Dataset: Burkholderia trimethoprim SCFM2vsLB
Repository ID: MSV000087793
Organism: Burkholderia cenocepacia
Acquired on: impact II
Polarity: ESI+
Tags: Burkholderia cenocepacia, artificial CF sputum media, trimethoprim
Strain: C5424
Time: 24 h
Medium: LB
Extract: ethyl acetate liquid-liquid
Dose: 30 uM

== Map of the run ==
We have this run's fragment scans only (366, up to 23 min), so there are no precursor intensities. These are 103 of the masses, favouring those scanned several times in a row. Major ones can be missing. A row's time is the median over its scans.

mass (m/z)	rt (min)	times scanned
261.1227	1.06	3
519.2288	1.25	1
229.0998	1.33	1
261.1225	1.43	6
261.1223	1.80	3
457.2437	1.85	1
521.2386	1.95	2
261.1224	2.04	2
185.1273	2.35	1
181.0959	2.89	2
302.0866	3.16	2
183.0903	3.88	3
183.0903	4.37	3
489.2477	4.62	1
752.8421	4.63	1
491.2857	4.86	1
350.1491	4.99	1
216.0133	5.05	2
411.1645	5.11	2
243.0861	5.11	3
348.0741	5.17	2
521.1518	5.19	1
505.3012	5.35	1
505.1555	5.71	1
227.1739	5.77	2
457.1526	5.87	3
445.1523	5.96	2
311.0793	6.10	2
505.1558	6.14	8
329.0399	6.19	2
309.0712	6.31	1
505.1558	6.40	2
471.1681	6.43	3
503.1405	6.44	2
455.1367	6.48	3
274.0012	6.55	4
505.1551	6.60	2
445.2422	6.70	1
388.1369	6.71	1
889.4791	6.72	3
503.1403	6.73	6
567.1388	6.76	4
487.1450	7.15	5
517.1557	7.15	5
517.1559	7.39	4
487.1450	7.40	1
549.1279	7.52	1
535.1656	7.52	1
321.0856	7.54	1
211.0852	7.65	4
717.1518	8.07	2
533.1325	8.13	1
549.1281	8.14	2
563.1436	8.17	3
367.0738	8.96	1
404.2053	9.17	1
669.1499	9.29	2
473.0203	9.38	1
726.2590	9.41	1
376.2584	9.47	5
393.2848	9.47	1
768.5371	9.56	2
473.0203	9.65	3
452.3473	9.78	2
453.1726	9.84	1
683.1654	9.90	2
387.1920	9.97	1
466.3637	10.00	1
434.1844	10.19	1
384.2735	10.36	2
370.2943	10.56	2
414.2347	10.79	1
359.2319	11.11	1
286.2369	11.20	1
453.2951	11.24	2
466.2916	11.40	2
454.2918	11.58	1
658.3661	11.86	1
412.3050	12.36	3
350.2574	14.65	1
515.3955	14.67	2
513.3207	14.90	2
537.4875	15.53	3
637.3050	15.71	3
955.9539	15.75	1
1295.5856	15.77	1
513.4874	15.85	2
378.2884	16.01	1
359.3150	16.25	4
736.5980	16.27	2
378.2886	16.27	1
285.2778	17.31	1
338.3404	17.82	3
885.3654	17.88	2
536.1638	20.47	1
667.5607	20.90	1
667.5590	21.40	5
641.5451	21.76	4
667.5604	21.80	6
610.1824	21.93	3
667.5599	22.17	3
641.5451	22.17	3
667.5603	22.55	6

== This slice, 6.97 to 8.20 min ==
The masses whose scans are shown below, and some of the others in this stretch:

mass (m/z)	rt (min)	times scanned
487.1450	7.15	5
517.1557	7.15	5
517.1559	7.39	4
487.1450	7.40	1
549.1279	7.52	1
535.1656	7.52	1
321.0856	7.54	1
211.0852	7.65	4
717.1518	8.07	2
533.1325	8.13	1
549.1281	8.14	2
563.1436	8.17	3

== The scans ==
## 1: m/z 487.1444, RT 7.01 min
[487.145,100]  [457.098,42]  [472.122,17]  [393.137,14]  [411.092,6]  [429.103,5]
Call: Tentative formulas, best first: C21H27O13+, score 0.56. If C21H27O13+: assigned ions: 457.098 C19H21O13+, 429.103 C18H21O12+, 411.092 C18H19O11+.

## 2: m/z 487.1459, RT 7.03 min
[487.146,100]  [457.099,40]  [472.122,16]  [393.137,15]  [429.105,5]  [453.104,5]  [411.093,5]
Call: Tentative formulas, best first: C21H27O13+, score 0.34.

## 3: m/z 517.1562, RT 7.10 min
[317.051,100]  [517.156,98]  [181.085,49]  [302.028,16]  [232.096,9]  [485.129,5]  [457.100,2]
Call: Tentative composition C24H29N4O5S2+.
Peak formulas, by exact mass:
517.156 C24H29N4O5S2+ precursor
485.129 C23H25N4O4S2+ loss of CH4O
232.096 C13H14NO3+
181.085 C10H13O3+

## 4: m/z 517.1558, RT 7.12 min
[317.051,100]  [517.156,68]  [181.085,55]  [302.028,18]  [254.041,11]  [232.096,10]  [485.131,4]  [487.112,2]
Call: Tentative composition C24H29N4O5S2+.
Peak formulas, by exact mass:
517.156 C24H29N4O5S2+ precursor
485.131 C23H25N4O4S2+ loss of CH4O
232.096 C13H14NO3+
181.085 C10H13O3+

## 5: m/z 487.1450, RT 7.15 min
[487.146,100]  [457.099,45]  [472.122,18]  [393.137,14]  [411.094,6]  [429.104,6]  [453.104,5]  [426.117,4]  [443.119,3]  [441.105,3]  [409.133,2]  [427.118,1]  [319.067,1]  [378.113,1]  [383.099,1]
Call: Tentative formulas, best first: C21H27O13+, score 0.54. If C21H27O13+: assigned ions: 457.099 C19H21O13+, 453.104 C20H21O12+, 443.119 C19H23O12+, 441.105 C19H21O12+, 429.104 C18H21O12+, 411.094 C18H19O11+.

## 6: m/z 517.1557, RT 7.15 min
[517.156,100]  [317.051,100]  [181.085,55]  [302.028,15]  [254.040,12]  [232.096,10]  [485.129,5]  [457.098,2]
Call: Tentative composition C24H29N4O5S2+.
Peak formulas, by exact mass:
517.156 C24H29N4O5S2+ precursor
485.129 C23H25N4O4S2+ loss of CH4O
254.040 C10H12N3OS2+
232.096 C13H14NO3+
181.085 C10H13O3+

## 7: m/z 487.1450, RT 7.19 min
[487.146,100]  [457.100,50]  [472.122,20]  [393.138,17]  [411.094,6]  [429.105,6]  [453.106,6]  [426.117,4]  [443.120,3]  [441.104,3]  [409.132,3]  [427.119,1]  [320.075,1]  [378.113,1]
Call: Tentative formulas, best first: C21H27O13+, score 0.55. If C21H27O13+: assigned ions: 457.100 C19H21O13+, 453.106 C20H21O12+, 443.120 C19H23O12+, 441.104 C19H21O12+, 429.105 C18H21O12+, 411.094 C18H19O11+.

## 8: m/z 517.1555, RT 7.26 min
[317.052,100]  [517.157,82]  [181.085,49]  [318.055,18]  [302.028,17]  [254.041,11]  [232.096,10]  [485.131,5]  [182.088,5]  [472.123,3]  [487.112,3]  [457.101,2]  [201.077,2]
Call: C24H29N4O5S2+; most likely C24H28N4O5S2 as [M+H]+. No structure assigned.
Peak formulas, by exact mass:
517.157 C24H29N4O5S2+ precursor
485.131 C23H25N4O4S2+ loss of CH4O
232.096 C13H14NO3+
181.085 C10H13O3+

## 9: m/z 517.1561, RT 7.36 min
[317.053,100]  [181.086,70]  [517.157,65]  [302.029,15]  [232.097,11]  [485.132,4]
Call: Tentative composition C24H29N4O5S2+.
Peak formulas, by exact mass:
517.157 C24H29N4O5S2+ precursor
485.132 C23H25N4O4S2+ loss of CH4O
302.029 C15H12NO2S2+
181.086 C10H13O3+

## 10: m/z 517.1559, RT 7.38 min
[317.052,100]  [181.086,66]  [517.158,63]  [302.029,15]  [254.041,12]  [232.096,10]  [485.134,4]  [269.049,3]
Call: Tentative composition C24H29N4O5S2+.
Peak formulas, by exact mass:
517.158 C24H29N4O5S2+ precursor
485.134 C23H25N4O4S2+ loss of CH4O
302.029 C15H12NO2S2+
232.096 C13H14NO3+
181.086 C10H13O3+

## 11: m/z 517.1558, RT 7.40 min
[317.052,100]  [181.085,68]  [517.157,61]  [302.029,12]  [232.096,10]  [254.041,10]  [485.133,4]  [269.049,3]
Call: Tentative composition C24H29N4O5S2+.
Peak formulas, by exact mass:
517.157 C24H29N4O5S2+ precursor
302.029 C15H12NO2S2+
232.096 C13H14NO3+
181.085 C10H13O3+

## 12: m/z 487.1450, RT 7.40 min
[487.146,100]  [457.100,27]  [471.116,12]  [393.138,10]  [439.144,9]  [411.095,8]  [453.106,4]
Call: Tentative formulas, best first: C21H27O13+, score 0.52. If C21H27O13+: fragments: 471.116 C20H23O13+, 457.100 C19H21O13+, 453.106 C20H21O12+, 411.095 C18H19O11+.

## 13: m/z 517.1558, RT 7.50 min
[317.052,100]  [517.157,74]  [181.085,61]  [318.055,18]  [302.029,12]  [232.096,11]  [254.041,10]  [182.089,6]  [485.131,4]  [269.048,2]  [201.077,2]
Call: C24H29N4O5S2+; most likely C24H28N4O5S2 as [M+H]+. No structure assigned.
Peak formulas, by exact mass:
517.157 C24H29N4O5S2+ precursor
485.131 C23H25N4O4S2+ loss of CH4O
232.096 C13H14NO3+
181.085 C10H13O3+

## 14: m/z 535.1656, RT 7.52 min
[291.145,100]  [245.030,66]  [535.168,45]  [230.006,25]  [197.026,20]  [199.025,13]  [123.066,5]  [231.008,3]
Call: Tentative composition C24H31N4O6S2+. Another ion of the same compound would help confirm this.
Peak formulas, by exact mass:
535.168 C24H31N4O6S2+ precursor
197.026 C9H9O3S+

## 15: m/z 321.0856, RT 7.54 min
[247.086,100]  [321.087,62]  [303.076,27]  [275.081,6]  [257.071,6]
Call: C18H13N2O4+; most likely C18H12N2O4 as [M+H]+. No structure assigned.
Peak formulas, by exact mass:
321.087 C18H13N2O4+ precursor
303.076 C18H11N2O3+ loss of H2O
275.081 C17H11N2O2+ loss of CH2O2
257.071 C17H9N2O+ loss of CH2O2 + H2O
247.086 C16H11N2O+ loss of C2H2O3

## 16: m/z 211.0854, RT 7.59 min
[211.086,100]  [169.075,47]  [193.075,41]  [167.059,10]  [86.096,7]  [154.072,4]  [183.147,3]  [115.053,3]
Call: [M+H]+ of C13H10N2O, probably 1-acetyl beta carboline, CC(=O)c1nccc2c1[nH]c1ccccc12.
Peak formulas, by exact mass:
211.086 C13H11N2O+ precursor
193.075 C13H9N2+ loss of H2O
169.075 C11H9N2+ loss of C2H2O
167.059 C11H7N2+ loss of C2H4O
115.053 C9H7+ loss of C4H4N2O
Chance of each structure for C13H10N2O [M+H]+:
1-acetyl beta carboline, CC(=O)c1nccc2c1[nH]c1ccccc12 (0.73)
1-(3H-benzo[e]benzimidazol-2-yl)ethanone, CC(=O)c1nc2c(ccc3ccccc32)[nH]1 (0.05)
other (0.22)

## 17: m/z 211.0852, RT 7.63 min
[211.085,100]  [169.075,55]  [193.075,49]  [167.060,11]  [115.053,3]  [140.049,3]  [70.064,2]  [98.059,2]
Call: [M+H]+ of C13H10N2O, probably 1-acetyl beta carboline, CC(=O)c1nccc2c1[nH]c1ccccc12.
Peak formulas, by exact mass:
211.085 C13H11N2O+ precursor
193.075 C13H9N2+ loss of H2O
169.075 C11H9N2+ loss of C2H2O
167.060 C11H7N2+ loss of C2H4O
140.049 C10H6N+ loss of C3H5NO
115.053 C9H7+ loss of C4H4N2O
Chance of each structure for C13H10N2O [M+H]+:
1-acetyl beta carboline, CC(=O)c1nccc2c1[nH]c1ccccc12 (0.74)
1-(3H-benzo[e]benzimidazol-2-yl)ethanone, CC(=O)c1nc2c(ccc3ccccc32)[nH]1 (0.05)
other (0.21)

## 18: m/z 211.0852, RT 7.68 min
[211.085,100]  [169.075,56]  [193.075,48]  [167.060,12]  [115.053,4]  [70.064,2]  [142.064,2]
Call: [M+H]+ of C13H10N2O, probably 1-acetyl beta carboline, CC(=O)c1nccc2c1[nH]c1ccccc12.
Peak formulas, by exact mass:
211.085 C13H11N2O+ precursor
193.075 C13H9N2+ loss of H2O
169.075 C11H9N2+ loss of C2H2O
167.060 C11H7N2+ loss of C2H4O
142.064 C10H8N+ loss of C3H3NO
115.053 C9H7+ loss of C4H4N2O
Chance of each structure for C13H10N2O [M+H]+:
1-acetyl beta carboline, CC(=O)c1nccc2c1[nH]c1ccccc12 (0.74)
1-(3H-benzo[e]benzimidazol-2-yl)ethanone, CC(=O)c1nc2c(ccc3ccccc32)[nH]1 (0.05)
other (0.21)

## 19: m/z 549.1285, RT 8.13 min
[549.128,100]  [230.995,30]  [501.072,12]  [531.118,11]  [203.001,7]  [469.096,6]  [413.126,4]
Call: Mass differences fit H2O to 531.118. Tentative formulas, best first: C22H31O12P2+, score 0.76. Top candidate: [M+H]+ of C22H30O12P2. If C22H31O12P2+: assigned ions: 531.118 C22H29O11P2+, 501.072 C20H23O11P2+, 469.096 C17H27O11P2+, 413.126 C19H27O6P2+.

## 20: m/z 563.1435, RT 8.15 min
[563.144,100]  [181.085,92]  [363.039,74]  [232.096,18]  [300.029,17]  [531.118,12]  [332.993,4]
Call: Mass differences fit CH4O to 531.118. Tentative formulas, best first: C23H33O12P2+, score 0.23.

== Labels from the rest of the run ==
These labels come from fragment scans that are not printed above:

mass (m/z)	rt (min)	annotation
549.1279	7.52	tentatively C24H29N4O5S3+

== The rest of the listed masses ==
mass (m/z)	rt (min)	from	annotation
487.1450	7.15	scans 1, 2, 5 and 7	unlabelled
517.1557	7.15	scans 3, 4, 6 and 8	probably C24H28N4O5S2 [M+H]+
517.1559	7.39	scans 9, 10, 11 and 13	probably C24H28N4O5S2 [M+H]+
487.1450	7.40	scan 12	unlabelled
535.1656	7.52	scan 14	tentatively C24H31N4O6S2+
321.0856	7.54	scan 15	probably C18H12N2O4 [M+H]+
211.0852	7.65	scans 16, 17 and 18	likely 1-acetyl beta carboline, C13H10N2O [M+H]+
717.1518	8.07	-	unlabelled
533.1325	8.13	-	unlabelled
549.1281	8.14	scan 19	unlabelled
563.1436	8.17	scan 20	unlabelled